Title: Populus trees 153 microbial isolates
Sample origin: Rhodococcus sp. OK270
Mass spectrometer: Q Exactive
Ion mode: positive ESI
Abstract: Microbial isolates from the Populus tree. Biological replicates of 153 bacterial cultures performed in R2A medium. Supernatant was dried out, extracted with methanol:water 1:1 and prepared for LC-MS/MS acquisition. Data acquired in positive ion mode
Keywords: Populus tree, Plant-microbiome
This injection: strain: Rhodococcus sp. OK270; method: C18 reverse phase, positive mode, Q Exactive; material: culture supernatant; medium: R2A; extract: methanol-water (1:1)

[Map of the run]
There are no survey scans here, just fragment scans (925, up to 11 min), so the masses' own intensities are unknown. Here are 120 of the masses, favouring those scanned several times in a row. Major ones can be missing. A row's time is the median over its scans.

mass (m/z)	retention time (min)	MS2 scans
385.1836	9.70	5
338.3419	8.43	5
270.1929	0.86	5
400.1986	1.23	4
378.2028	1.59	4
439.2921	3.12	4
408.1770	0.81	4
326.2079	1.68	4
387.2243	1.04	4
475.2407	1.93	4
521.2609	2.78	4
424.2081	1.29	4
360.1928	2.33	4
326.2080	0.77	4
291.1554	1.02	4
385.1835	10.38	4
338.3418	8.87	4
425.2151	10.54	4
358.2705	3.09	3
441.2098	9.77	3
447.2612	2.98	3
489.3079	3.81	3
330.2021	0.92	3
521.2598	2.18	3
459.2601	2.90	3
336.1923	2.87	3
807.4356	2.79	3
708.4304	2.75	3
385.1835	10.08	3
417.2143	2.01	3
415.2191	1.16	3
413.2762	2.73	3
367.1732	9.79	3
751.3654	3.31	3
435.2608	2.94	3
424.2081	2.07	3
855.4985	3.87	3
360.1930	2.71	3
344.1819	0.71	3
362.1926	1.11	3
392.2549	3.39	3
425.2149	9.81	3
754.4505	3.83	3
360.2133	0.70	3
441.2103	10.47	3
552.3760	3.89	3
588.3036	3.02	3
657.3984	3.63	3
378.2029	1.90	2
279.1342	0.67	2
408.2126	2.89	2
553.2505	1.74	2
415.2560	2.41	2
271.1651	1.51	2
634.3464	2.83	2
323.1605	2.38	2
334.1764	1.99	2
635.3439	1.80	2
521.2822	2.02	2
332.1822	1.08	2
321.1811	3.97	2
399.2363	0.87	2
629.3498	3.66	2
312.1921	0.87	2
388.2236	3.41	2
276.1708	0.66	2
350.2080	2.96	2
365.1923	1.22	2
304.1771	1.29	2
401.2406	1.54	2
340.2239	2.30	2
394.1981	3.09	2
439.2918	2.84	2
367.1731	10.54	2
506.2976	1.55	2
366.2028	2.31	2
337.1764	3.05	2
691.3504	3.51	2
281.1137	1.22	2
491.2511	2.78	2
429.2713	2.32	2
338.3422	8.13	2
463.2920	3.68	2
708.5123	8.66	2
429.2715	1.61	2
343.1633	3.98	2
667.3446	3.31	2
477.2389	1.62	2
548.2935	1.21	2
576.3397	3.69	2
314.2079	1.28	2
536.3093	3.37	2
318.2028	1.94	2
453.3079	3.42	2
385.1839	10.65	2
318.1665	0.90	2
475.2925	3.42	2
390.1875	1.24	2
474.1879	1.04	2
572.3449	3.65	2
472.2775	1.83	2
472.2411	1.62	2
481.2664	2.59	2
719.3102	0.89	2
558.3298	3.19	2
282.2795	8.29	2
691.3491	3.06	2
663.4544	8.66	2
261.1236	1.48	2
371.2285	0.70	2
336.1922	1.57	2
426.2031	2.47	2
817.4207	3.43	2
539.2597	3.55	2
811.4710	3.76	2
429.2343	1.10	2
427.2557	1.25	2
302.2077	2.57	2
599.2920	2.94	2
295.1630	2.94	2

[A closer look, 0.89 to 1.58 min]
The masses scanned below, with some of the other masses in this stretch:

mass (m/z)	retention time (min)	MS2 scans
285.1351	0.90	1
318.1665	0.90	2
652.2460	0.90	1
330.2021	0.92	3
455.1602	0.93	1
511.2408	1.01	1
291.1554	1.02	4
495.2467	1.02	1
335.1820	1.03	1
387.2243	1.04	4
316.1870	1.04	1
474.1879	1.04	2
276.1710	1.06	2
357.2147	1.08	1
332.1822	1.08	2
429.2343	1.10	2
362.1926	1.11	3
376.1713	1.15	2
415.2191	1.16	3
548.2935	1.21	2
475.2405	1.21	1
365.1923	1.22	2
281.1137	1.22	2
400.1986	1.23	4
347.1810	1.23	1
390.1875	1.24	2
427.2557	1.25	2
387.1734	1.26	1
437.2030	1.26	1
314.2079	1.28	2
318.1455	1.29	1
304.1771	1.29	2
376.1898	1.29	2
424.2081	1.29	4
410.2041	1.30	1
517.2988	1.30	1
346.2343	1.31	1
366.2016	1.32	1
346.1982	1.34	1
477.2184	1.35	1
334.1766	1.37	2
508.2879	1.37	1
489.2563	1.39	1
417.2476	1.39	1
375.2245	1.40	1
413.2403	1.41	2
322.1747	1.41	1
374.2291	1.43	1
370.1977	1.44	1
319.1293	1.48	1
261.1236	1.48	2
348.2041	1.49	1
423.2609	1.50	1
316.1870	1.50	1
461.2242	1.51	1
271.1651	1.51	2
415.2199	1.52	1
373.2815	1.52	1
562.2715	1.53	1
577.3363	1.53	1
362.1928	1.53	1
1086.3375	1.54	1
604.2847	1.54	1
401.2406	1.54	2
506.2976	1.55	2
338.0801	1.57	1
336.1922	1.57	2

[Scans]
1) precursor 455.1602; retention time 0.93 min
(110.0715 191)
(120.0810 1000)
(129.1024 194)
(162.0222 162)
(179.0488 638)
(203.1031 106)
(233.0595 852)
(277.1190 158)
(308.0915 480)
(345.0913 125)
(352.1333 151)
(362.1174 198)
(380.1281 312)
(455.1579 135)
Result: Best ion formula, uncertain: C19H27N4O7S+. (p = 0.63).
Fragment ions:
- 110.0715 C5H8N3+
- 162.0222 C5H8NO3S+
- 203.1031 C8H15N2O4+
- 277.1190 C14H17N2O4+
- 345.0913 C17H17N2O4S+
- 352.1333 C16H22N3O4S+
- 362.1174 C17H20N3O4S+ loss of C2H7NO3
- 380.1281 C17H22N3O5S+ loss of C2H5NO2
- 455.1579 C19H27N4O7S+ (precursor)

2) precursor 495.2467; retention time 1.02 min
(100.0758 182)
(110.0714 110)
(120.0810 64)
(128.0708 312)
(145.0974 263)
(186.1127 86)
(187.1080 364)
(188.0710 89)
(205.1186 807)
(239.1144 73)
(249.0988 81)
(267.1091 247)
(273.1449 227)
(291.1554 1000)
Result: By mass alone: 145.0974 C6H13N2O2+, 128.0708 C6H10NO2+, 110.0714 C5H8N3+, 100.0758 C5H10NO+. No confident formula. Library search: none.

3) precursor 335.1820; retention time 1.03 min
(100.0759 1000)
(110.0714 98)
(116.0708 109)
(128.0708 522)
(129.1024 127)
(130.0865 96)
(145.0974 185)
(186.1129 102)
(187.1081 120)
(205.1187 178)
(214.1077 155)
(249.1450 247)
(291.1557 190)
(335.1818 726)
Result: Best ion formula, uncertain: C14H27N2O7+. A better scan would help confirm this. (p = 0.74).
Fragment ions:
- 100.0759 C5H10NO+
- 116.0708 C5H10NO2+
- 128.0708 C6H10NO2+
- 130.0865 C6H12NO2+
- 145.0974 C6H13N2O2+
- 186.1129 C9H16NO3+
- 187.1081 C8H15N2O3+
- 205.1187 C8H17N2O4+
- 214.1077 C10H16NO4+
- 249.1450 C10H21N2O5+ loss of C4H6O2
- 291.1557 C12H23N2O6+ loss of C2H4O
- 335.1818 C14H27N2O7+ (precursor)

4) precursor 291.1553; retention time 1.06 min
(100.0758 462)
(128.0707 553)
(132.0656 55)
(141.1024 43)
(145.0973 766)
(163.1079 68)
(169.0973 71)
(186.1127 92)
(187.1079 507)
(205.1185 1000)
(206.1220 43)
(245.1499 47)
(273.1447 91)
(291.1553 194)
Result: The ion is C12H23N2O6+. (p = 1.00). Likely class: Carboxylic acids and derivatives.
Fragment ions:
- 100.0758 C5H10NO+
- 128.0707 C6H10NO2+
- 132.0656 C5H10NO3+
- 141.1024 C7H13N2O+
- 145.0973 C6H13N2O2+
- 163.1079 C6H15N2O3+
- 169.0973 C8H13N2O2+
- 186.1127 C9H16NO3+
- 187.1079 C8H15N2O3+
- 205.1185 C8H17N2O4+ loss of C4H6O2
- 245.1499 C11H21N2O4+ loss of CH2O2
- 273.1447 C12H21N2O5+ loss of H2O
- 291.1553 C12H23N2O6+ (precursor)

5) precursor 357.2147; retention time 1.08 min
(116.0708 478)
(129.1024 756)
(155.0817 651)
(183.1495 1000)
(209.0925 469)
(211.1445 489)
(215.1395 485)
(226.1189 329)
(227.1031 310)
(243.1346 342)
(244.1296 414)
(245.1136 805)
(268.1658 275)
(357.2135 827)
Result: Likely formula C16H28N4O5 ([M+H]+, ion C16H29N4O5+). (p = 0.98).
Fragment ions:
- 116.0708 C5H10NO2+
- 155.0817 C7H11N2O2+
- 183.1495 C10H19N2O+
- 209.0925 C10H13N2O3+
- 211.1445 C11H19N2O2+
- 215.1395 C10H19N2O3+
- 226.1189 C10H16N3O3+
- 227.1031 C10H15N2O4+
- 243.1346 C11H19N2O4+
- 244.1296 C10H18N3O4+
- 245.1136 C10H17N2O5+
- 268.1658 C13H22N3O3+ loss of C3H7NO2
- 357.2135 C16H29N4O5+ (precursor)

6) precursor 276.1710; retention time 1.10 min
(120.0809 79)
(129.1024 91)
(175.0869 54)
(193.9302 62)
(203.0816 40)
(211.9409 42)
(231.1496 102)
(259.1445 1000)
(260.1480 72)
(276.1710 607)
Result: Likely formula C15H21N3O2 ([M+H]+, ion C15H22N3O2+). (p = 0.71). Likely class: Carboxylic acids and derivatives.
Chance of each structure for C15H21N3O2 [M+H]+:
- 3-(4-aminobutyl)-6-benzylpiperazine-2,5-dione, NCCCCC1NC(=O)C(Cc2ccccc2)NC1=O: 39%
- other: 61%
Fragment ions:
- 175.0869 C10H11N2O+
- 203.0816 C11H11N2O2+ loss of C4H11N
- 231.1496 C14H19N2O+ loss of CH3NO
- 259.1445 C15H19N2O2+ loss of NH3
- 276.1710 C15H22N3O2+ (precursor)

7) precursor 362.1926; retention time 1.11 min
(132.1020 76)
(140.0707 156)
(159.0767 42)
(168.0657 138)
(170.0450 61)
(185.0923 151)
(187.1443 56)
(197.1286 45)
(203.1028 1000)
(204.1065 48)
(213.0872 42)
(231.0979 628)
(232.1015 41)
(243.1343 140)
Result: Likely formula C15H27N3O7 ([M+H]+, ion C15H28N3O7+). (p = 1.00).
Fragment ions:
- 132.1020 C6H14NO2+
- 140.0707 C7H10NO2+
- 159.0767 C6H11N2O3+
- 168.0657 C8H10NO3+
- 170.0450 C7H8NO4+
- 185.0923 C8H13N2O3+
- 187.1443 C9H19N2O2+
- 197.1286 C10H17N2O2+
- 203.1028 C8H15N2O4+
- 213.0872 C9H13N2O4+
- 231.0979 C9H15N2O5+
- 243.1343 C11H19N2O4+

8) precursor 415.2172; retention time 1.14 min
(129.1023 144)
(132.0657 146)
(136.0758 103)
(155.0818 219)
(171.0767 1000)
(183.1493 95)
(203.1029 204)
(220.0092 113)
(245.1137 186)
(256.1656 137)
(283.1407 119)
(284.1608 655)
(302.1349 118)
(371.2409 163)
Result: Likely formula C18H30N4O7 ([M+H]+, ion C18H31N4O7+). (p = 0.98).
Fragment ions:
- 132.0657 C5H10NO3+
- 155.0818 C7H11N2O2+
- 171.0767 C7H11N2O3+
- 183.1493 C10H19N2O+
- 203.1029 C8H15N2O4+
- 245.1137 C10H17N2O5+
- 256.1656 C12H22N3O3+
- 283.1407 C12H19N4O4+
- 284.1608 C13H22N3O4+
- 302.1349 C12H20N3O6+

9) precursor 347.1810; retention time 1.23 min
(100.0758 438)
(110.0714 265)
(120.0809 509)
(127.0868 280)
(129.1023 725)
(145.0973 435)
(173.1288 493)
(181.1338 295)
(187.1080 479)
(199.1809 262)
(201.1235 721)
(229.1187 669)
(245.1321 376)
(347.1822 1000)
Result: Best ion formula, uncertain: C15H27N2O7+. (p = 0.57). Likely class: Carboxylic acids and derivatives.
Fragment ions:
- 100.0758 C5H10NO+
- 127.0868 C6H11N2O+
- 145.0973 C6H13N2O2+
- 173.1288 C8H17N2O2+
- 181.1338 C10H17N2O+
- 187.1080 C8H15N2O3+
- 199.1809 C11H23N2O+
- 201.1235 C9H17N2O3+
- 229.1187 C10H17N2O4+
- 347.1822 C15H27N2O7+ (precursor)

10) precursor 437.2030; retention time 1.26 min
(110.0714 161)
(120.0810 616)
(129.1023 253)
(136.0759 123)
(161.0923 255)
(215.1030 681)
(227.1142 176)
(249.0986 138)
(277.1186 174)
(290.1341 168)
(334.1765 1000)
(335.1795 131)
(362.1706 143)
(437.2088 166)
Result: Likely formula C20H28N4O7 ([M+H]+, ion C20H29N4O7+). (p = 0.92).
Fragment ions:
- 110.0714 C5H8N3+
- 161.0923 C6H13N2O3+
- 215.1030 C9H15N2O4+
- 227.1142 C9H15N4O3+
- 249.0986 C11H13N4O3+
- 277.1186 C14H17N2O4+
- 290.1341 C11H20N3O6+
- 334.1765 C17H24N3O4+
- 362.1706 C18H24N3O5+ loss of C2H5NO2

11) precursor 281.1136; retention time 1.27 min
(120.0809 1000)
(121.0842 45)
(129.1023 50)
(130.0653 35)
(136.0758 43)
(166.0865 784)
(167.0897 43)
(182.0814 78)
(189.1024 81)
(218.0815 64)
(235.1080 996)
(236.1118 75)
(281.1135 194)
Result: [M+H]+ of C13H16N2O5. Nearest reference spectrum Asp-Phe, NC(CC(=O)O)C(=O)NC(Cc1ccccc1)C(=O)O; the fit is partial, so an isomer is as likely. Class: Organic acids and derivatives > Carboxylic acids and derivatives.
Fragment ions:
- 130.0653 C9H8N+
- 166.0865 C9H12NO2+
- 235.1080 C12H15N2O3+ loss of CH2O2
- 281.1135 C13H17N2O5+ (precursor)

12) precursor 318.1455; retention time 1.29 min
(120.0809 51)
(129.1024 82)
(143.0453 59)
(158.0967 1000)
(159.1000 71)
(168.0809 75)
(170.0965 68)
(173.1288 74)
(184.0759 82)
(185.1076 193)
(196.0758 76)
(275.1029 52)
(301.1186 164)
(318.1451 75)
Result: Likely formula C16H19N3O4 ([M+H]+, ion C16H20N3O4+). (p = 0.99). Likely class: Harmala alkaloids.
Chance of each structure for C16H19N3O4 [M+H]+:
- CC1NC(C(=O)NC(CO)C(=O)O)Cc2c1[nH]c1ccccc21 (in silico): 14%
- other: 86%
Fragment ions:
- 143.0453 C5H7N2O3+
- 158.0967 C11H12N+
- 168.0809 C12H10N+
- 170.0965 C12H12N+
- 184.0759 C12H10NO+
- 185.1076 C12H13N2+
- 196.0758 C13H10NO+
- 275.1029 C14H15N2O4+ loss of C2H5N
- 301.1186 C16H17N2O4+ loss of NH3
- 318.1451 C16H20N3O4+ (precursor)

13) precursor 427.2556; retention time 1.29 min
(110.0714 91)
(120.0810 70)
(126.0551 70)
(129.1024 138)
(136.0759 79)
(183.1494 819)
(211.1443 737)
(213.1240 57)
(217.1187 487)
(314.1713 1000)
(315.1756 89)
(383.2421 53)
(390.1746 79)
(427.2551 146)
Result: Likely formula C20H34N4O6 ([M+H]+, ion C20H35N4O6+). (p = 0.98). Likely class: Polypeptides.
Fragment ions:
- 110.0714 C5H8N3+
- 126.0551 C6H8NO2+
- 183.1494 C10H19N2O+
- 211.1443 C11H19N2O2+
- 213.1240 C10H17N2O3+
- 217.1187 C9H17N2O4+
- 314.1713 C14H24N3O5+
- 427.2551 C20H35N4O6+ (precursor)

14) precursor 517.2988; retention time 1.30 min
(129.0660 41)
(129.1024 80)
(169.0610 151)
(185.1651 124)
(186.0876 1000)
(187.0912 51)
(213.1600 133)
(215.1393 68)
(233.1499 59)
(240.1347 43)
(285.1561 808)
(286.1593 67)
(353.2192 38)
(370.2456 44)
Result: Likely formula C22H40N6O8 ([M+H]+, ion C22H41N6O8+). (p = 0.91). Likely class: Carboxylic acids and derivatives.
Fragment ions:
- 129.0660 C5H9N2O2+
- 169.0610 C7H9N2O3+
- 185.1651 C10H21N2O+
- 186.0876 C7H12N3O3+
- 213.1600 C11H21N2O2+
- 215.1393 C10H19N2O3+
- 233.1499 C10H21N2O4+
- 240.1347 C11H18N3O3+
- 285.1561 C12H21N4O4+
- 370.2456 C17H32N5O4+

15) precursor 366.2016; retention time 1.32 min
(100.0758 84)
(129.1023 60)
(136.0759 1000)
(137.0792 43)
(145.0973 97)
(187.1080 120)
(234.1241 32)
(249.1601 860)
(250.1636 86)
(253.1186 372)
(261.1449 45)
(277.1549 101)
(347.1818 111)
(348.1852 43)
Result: Likely formula C18H27N3O5 ([M+H]+, ion C18H28N3O5+). (p = 0.99).
Fragment ions:
- 100.0758 C5H10NO+
- 145.0973 C6H13N2O2+
- 187.1080 C8H15N2O3+
- 249.1601 C14H21N2O2+
- 253.1186 C12H17N2O4+
- 261.1449 C11H21N2O5+
- 277.1549 C15H21N2O3+ loss of C3H7NO2

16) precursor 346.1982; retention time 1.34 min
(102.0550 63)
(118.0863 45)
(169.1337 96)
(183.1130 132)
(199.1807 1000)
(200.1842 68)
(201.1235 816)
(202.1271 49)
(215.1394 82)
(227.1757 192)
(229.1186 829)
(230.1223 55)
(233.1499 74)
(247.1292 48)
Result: Likely formula C15H27N3O6 ([M+H]+, ion C15H28N3O6+). (p = 0.99).
Chance of each structure for C15H27N3O6 [M+H]+:
- Glu-Val-Val, CC(C)C(NC(=O)C(NC(=O)C(N)CCC(=O)O)C(C)C)C(=O)O: 10%
- Val-Glu-Val, CC(C)C(N)C(=O)NC(CCC(=O)O)C(=O)NC(C(=O)O)C(C)C: 5%
- other: 85%
Fragment ions:
- 102.0550 C4H8NO2+
- 118.0863 C5H12NO2+
- 169.1337 C9H17N2O+
- 183.1130 C9H15N2O2+
- 199.1807 C11H23N2O+
- 201.1235 C9H17N2O3+
- 215.1394 C10H19N2O3+
- 227.1757 C12H23N2O2+
- 229.1186 C10H17N2O4+
- 233.1499 C10H21N2O4+
- 247.1292 C10H19N2O5+ loss of C5H9NO

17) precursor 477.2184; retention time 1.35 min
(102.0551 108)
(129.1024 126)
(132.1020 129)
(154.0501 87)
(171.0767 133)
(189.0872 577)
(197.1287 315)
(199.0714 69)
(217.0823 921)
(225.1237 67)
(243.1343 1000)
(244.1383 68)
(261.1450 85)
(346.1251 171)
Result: Likely formula C19H32N4O10 ([M+H]+, ion C19H33N4O10+). (p = 0.97).
Fragment ions:
- 102.0551 C4H8NO2+
- 132.1020 C6H14NO2+
- 154.0501 C7H8NO3+
- 171.0767 C7H11N2O3+
- 189.0872 C7H13N2O4+
- 197.1287 C10H17N2O2+
- 199.0714 C8H11N2O4+
- 217.0823 C8H13N2O5+
- 225.1237 C11H17N2O3+
- 243.1343 C11H19N2O4+
- 261.1450 C11H21N2O5+
- 346.1251 C13H20N3O8+

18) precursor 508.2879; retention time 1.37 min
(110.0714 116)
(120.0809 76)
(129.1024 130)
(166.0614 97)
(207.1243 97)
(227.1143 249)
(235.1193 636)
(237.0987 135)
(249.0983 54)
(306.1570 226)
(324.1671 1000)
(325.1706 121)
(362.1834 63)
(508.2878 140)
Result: Likely formula C23H37N7O6 ([M+H]+, ion C23H38N7O6+). (p = 0.99). Likely class: Polypeptides.
Chance of each structure for C23H37N7O6 [M+H]+:
- CC(C)CC(NC(=O)C(C)N)C(=O)N1CCCC1C(=O)NC(Cc1c[nH]cn1)C(=O)NC(C)C(=O)O: 18%
- CCC(C)C(NC(=O)C(C)N)C(=O)N1CCCC1C(=O)NC(Cc1cnc[nH]1)C(=O)NC(C)C(=O)O (in silico): 3%
- other: 79%
Fragment ions:
- 110.0714 C5H8N3+
- 166.0614 C7H8N3O2+
- 207.1243 C10H15N4O+
- 227.1143 C9H15N4O3+
- 235.1193 C11H15N4O2+
- 237.0987 C10H13N4O3+
- 249.0983 C11H13N4O3+
- 306.1570 C14H20N5O3+
- 324.1671 C14H22N5O4+
- 362.1834 C17H24N5O4+
- 508.2878 C23H38N7O6+ (precursor)

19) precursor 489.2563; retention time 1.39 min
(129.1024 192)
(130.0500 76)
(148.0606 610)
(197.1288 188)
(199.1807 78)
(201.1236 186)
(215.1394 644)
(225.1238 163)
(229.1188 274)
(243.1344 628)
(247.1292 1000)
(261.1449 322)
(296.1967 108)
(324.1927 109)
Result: Likely formula C21H36N4O9 ([M+H]+, ion C21H37N4O9+). (p = 1.00). Likely class: Polypeptides.
Fragment ions:
- 130.0500 C5H8NO3+
- 148.0606 C5H10NO4+
- 197.1288 C10H17N2O2+
- 199.1807 C11H23N2O+
- 201.1236 C9H17N2O3+
- 215.1394 C10H19N2O3+
- 225.1238 C11H17N2O3+
- 229.1188 C10H17N2O4+
- 243.1344 C11H19N2O4+
- 247.1292 C10H19N2O5+
- 261.1449 C11H21N2O5+
- 296.1967 C15H26N3O3+
- 324.1927 C16H26N3O4+

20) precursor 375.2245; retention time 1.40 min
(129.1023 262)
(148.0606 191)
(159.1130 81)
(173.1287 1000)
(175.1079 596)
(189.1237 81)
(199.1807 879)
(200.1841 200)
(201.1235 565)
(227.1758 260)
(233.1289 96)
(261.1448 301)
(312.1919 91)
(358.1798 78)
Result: Likely formula C16H30N4O6 ([M+H]+, ion C16H31N4O6+). (p = 0.91).
Fragment ions:
- 148.0606 C5H10NO4+
- 159.1130 C7H15N2O2+
- 173.1287 C8H17N2O2+
- 175.1079 C7H15N2O3+
- 189.1237 C8H17N2O3+
- 199.1807 C11H23N2O+
- 201.1235 C9H17N2O3+
- 227.1758 C12H23N2O2+
- 233.1289 C13H17N2O2+
- 261.1448 C11H21N2O5+
- 312.1919 C15H26N3O4+ loss of CH5NO2

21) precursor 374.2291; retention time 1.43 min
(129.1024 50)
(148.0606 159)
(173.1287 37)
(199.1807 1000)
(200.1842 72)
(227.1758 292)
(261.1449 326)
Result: Likely formula C17H31N3O6 ([M+H]+, ion C17H32N3O6+). (p = 1.00).
Chance of each structure for C17H31N3O6 [M+H]+:
- Leu-Leu-Glu, CC(C)CC(N)C(=O)NC(CC(C)C)C(=O)NC(CCC(=O)O)C(=O)O: 15%
- Ile-Ile-Glu, CCC(C)C(N)C(=O)NC(C(=O)NC(CCC(=O)O)C(=O)O)C(C)CC: 6%
- Ile-Leu-Glu, CCC(C)C(N)C(=O)NC(CC(C)C)C(=O)NC(CCC(=O)O)C(=O)O: 4%
- Leu-Ile-Glu, CCC(C)C(NC(=O)C(N)CC(C)C)C(=O)NC(CCC(=O)O)C(=O)O: 3%
- other: 72%
Fragment ions:
- 148.0606 C5H10NO4+
- 199.1807 C11H23N2O+
- 227.1758 C12H23N2O2+
- 261.1449 C11H21N2O5+

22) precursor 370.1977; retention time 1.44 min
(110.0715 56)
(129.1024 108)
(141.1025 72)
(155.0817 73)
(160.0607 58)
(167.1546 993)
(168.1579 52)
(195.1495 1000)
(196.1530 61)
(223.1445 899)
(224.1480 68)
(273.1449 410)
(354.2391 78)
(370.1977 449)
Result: Likely formula C17H27N3O6 ([M+H]+, ion C17H28N3O6+). (p = 0.89).
Fragment ions:
- 110.0715 C5H8N3+
- 141.1025 C7H13N2O+
- 155.0817 C7H11N2O2+
- 160.0607 C6H10NO4+
- 167.1546 C10H19N2+
- 195.1495 C11H19N2O+
- 223.1445 C12H19N2O2+
- 273.1449 C12H21N2O5+ loss of C5H7NO
- 370.1977 C17H28N3O6+ (precursor)

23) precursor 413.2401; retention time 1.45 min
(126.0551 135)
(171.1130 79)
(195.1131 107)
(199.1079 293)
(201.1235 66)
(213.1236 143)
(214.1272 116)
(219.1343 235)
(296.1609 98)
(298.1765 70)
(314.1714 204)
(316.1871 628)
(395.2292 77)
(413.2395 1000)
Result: Likely formula C19H32N4O6 ([M+H]+, ion C19H33N4O6+). (p = 1.00). Likely class: Polypeptides.
Chance of each structure for C19H32N4O6 [M+H]+:
- CC(C)C(NC(=O)C(NC(=O)C1CCCN1C(=O)C1CCCN1)C(C)O)C(=O)O (in silico): 20%
- other: 80%
Fragment ions:
- 126.0551 C6H8NO2+
- 171.1130 C8H15N2O2+
- 195.1131 C10H15N2O2+
- 199.1079 C9H15N2O3+
- 201.1235 C9H17N2O3+
- 213.1236 C10H17N2O3+
- 219.1343 C9H19N2O4+
- 296.1609 C14H22N3O4+
- 298.1765 C14H24N3O4+
- 314.1714 C14H24N3O5+ loss of C5H9NO
- 316.1871 C14H26N3O5+ loss of C5H7NO
- 395.2292 C19H31N4O5+ loss of H2O
- 413.2395 C19H33N4O6+ (precursor)

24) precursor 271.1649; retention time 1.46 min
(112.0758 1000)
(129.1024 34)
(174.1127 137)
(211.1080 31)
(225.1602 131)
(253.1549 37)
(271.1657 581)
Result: Likely formula C13H22N2O4 ([M+H]+, ion C13H23N2O4+). (p = 0.98). Likely class: Carboxylic acids and derivatives.
Fragment ions:
- 112.0758 C6H10NO+
- 174.1127 C8H16NO3+ loss of C5H7NO
- 225.1602 C12H21N2O2+ loss of CH2O2
- 271.1657 C13H23N2O4+ (precursor)

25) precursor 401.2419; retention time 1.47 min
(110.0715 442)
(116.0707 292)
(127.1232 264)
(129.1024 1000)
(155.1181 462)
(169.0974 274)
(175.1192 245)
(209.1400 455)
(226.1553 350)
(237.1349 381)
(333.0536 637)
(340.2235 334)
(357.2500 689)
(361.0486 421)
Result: By mass alone: 169.0974 C8H13N2O2+, 155.1181 C8H15N2O+, 127.1232 C7H15N2+, 116.0707 C5H10NO2+, 110.0715 C5H8N3+. Possible markers: 110.0715 (histidine immonium). No confident formula. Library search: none.

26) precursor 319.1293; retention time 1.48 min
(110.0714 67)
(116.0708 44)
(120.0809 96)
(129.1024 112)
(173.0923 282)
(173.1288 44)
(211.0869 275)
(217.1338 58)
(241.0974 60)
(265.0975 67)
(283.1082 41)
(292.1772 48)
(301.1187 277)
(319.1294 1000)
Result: C16H19N2O5+ fits the precursor's mass; [M+H]+ of C16H18N2O5. Structure not assigned.
Fragment ions:
- 116.0708 C5H10NO2+
- 173.0923 C7H13N2O3+
- 211.0869 C13H11N2O+
- 217.1338 C13H17N2O+
- 241.0974 C14H13N2O2+ loss of C2H6O3
- 265.0975 C16H13N2O2+ loss of 3 H2O
- 283.1082 C16H15N2O3+ loss of 2 H2O
- 301.1187 C16H17N2O4+ loss of H2O
- 319.1294 C16H19N2O5+ (precursor)

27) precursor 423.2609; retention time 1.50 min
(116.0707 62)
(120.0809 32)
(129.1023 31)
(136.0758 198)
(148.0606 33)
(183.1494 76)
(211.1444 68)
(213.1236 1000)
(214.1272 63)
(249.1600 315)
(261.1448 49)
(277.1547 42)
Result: Likely formula C21H34N4O5 ([M+H]+, ion C21H35N4O5+). (p = 1.00). Likely class: Polypeptides.
Chance of each structure for C21H34N4O5 [M+H]+:
- CCC(C)C(NC(=O)C1CCCN1)C(=O)N1CCCC1C(=O)N1CCCC1C(=O)O (in silico): 7%
- CC(C)CC(NC(=O)C1CCCN1)C(=O)N1CCCC1C(=O)N1CCCC1C(=O)O (in silico): 5%
- other: 88%
Fragment ions:
- 116.0707 C5H10NO2+
- 183.1494 C10H19N2O+
- 211.1444 C11H19N2O2+
- 213.1236 C10H17N2O3+
- 249.1600 C14H21N2O2+
- 261.1448 C11H21N2O5+
- 277.1547 C15H21N2O3+

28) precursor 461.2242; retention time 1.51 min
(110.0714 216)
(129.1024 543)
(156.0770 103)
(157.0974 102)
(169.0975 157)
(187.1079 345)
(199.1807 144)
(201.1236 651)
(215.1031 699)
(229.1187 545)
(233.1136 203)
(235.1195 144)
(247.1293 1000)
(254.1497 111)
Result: Likely formula C19H32N4O9 ([M+H]+, ion C19H33N4O9+). (p = 0.98).
Fragment ions:
- 110.0714 C5H8N3+
- 156.0770 C6H10N3O2+
- 157.0974 C7H13N2O2+
- 169.0975 C8H13N2O2+
- 187.1079 C8H15N2O3+
- 199.1807 C11H23N2O+
- 201.1236 C9H17N2O3+
- 215.1031 C9H15N2O4+
- 229.1187 C10H17N2O4+
- 233.1136 C9H17N2O5+
- 235.1195 C11H15N4O2+
- 247.1293 C10H19N2O5+
- 254.1497 C12H20N3O3+

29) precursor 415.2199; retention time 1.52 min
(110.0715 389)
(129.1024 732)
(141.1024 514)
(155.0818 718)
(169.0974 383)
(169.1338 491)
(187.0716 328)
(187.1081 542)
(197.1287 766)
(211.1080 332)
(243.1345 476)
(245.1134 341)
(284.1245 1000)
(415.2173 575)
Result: Best ion formula, uncertain: C18H31N4O7+. A better scan would help confirm this. (p = 0.66).
Fragment ions:
- 110.0715 C5H8N3+
- 141.1024 C7H13N2O+
- 155.0818 C7H11N2O2+
- 169.0974 C8H13N2O2+
- 169.1338 C9H17N2O+
- 187.0716 C7H11N2O4+
- 187.1081 C8H15N2O3+
- 197.1287 C10H17N2O2+
- 211.1080 C10H15N2O3+
- 243.1345 C11H19N2O4+
- 245.1134 C10H17N2O5+
- 284.1245 C12H18N3O5+
- 415.2173 C18H31N4O7+ (precursor)

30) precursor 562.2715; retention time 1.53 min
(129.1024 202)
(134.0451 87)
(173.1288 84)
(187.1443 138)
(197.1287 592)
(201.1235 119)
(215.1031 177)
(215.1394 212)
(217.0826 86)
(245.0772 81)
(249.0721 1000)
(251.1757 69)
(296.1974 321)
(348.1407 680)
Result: Likely formula C23H39N5O11 ([M+H]+, ion C23H40N5O11+). (p = 0.96).
Fragment ions:
- 134.0451 C4H8NO4+
- 173.1288 C8H17N2O2+
- 187.1443 C9H19N2O2+
- 197.1287 C10H17N2O2+
- 201.1235 C9H17N2O3+
- 215.1031 C9H15N2O4+
- 215.1394 C10H19N2O3+
- 217.0826 C8H13N2O5+
- 245.0772 C9H13N2O6+
- 249.0721 C8H13N2O7+
- 251.1757 C14H23N2O2+
- 296.1974 C15H26N3O3+
- 348.1407 C13H22N3O8+

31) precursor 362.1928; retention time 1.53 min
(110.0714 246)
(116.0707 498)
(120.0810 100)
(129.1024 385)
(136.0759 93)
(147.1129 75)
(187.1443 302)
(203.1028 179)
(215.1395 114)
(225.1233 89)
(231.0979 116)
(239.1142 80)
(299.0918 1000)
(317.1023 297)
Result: Likely formula C15H27N3O7 ([M+H]+, ion C15H28N3O7+). A better scan would help confirm this. (p = 0.82).
Fragment ions:
- 110.0714 C5H8N3+
- 116.0707 C5H10NO2+
- 147.1129 C6H15N2O2+
- 187.1443 C9H19N2O2+
- 203.1028 C8H15N2O4+
- 215.1395 C10H19N2O3+
- 225.1233 C11H17N2O3+
- 231.0979 C9H15N2O5+

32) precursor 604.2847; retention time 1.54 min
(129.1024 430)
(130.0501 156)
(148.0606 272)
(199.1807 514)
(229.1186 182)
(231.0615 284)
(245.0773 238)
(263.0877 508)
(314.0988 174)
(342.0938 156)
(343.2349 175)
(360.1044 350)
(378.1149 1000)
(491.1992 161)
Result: Likely formula C25H41N5O12 ([M+H]+, ion C25H42N5O12+). (p = 0.95). Likely class: Carboxylic acids and derivatives.
Fragment ions:
- 130.0501 C5H8NO3+
- 148.0606 C5H10NO4+
- 199.1807 C11H23N2O+
- 229.1186 C10H17N2O4+
- 231.0615 C8H11N2O6+
- 245.0773 C9H13N2O6+
- 263.0877 C9H15N2O7+
- 314.0988 C12H16N3O7+
- 342.0938 C13H16N3O8+
- 343.2349 C16H31N4O4+
- 360.1044 C13H18N3O9+
- 378.1149 C13H20N3O10+
- 491.1992 C19H31N4O11+

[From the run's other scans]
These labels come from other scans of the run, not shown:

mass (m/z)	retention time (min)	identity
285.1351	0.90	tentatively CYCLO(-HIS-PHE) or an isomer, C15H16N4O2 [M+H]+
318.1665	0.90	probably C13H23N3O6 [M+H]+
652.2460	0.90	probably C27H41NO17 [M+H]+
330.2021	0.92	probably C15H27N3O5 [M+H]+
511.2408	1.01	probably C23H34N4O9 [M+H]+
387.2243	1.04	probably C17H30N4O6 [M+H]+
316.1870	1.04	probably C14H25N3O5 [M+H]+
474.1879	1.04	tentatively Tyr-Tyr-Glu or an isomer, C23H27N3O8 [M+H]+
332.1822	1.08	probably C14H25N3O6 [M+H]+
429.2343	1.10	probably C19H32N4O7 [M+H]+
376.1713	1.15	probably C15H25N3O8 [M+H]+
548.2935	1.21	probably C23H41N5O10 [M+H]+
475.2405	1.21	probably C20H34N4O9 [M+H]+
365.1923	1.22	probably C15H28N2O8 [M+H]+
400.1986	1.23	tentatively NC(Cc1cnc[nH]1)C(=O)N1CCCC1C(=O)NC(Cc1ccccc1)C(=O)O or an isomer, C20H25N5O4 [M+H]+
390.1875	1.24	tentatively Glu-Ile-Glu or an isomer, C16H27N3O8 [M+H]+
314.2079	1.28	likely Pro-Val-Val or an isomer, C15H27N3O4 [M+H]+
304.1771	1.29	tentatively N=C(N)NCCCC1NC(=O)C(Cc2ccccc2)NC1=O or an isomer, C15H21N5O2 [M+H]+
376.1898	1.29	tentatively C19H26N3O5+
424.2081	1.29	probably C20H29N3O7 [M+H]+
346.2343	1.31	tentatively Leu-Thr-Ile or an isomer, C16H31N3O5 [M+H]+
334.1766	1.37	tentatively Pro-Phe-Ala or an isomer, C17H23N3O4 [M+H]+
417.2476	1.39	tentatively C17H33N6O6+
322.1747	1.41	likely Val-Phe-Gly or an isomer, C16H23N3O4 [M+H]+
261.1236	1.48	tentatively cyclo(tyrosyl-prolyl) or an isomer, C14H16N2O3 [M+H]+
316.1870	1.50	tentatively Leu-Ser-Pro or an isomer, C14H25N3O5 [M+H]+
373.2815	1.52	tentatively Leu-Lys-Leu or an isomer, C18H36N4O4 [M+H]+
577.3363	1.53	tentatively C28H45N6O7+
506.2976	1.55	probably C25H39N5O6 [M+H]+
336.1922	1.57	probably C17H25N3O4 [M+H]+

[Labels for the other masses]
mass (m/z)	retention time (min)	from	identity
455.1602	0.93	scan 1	tentatively C19H27N4O7S+
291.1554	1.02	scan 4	C12H23N2O6+
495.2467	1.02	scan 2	unlabelled
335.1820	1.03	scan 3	tentatively C14H27N2O7+
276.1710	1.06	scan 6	probably C15H21N3O2 [M+H]+
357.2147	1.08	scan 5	probably C16H28N4O5 [M+H]+
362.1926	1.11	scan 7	probably C15H27N3O7 [M+H]+
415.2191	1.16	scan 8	probably C18H30N4O7 [M+H]+
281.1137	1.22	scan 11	tentatively Asp-Phe or an isomer, C13H16N2O5 [M+H]+
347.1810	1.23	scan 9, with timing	probably [M+H-H2O]+ of the molecule that gives 365.1923 (C15H28N2O8)
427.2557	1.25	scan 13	probably C20H34N4O6 [M+H]+
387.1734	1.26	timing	probably [M+Na]+ of the molecule that gives 365.1923 (C15H28N2O8)
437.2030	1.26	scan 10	probably C20H28N4O7 [M+H]+
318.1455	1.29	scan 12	probably C16H19N3O4 [M+H]+
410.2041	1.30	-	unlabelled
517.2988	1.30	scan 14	probably C22H40N6O8 [M+H]+
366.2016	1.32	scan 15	probably C18H27N3O5 [M+H]+
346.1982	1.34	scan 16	probably C15H27N3O6 [M+H]+
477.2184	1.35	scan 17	probably C19H32N4O10 [M+H]+
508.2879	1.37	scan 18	probably C23H37N7O6 [M+H]+
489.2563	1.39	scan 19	probably C21H36N4O9 [M+H]+
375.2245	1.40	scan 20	probably C16H30N4O6 [M+H]+
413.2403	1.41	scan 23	probably C19H32N4O6 [M+H]+
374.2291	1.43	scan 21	probably C17H31N3O6 [M+H]+
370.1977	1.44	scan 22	probably C17H27N3O6 [M+H]+
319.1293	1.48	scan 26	probably C16H18N2O5 [M+H]+
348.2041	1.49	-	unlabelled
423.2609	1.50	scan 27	probably C21H34N4O5 [M+H]+
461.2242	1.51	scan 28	probably C19H32N4O9 [M+H]+
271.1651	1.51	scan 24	probably C13H22N2O4 [M+H]+
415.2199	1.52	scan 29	tentatively C18H31N4O7+
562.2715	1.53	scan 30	probably C23H39N5O11 [M+H]+
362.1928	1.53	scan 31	probably C15H27N3O7 [M+H]+
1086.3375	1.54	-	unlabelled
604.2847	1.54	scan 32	probably C25H41N5O12 [M+H]+
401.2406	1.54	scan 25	unlabelled
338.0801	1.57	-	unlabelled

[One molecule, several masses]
- At 1.22 min, 3 masses probably come from one molecule, C15H28N2O8: 365.1923 [M+H]+, 387.1734 [M+Na]+ and 347.1810 [M+H-H2O]+.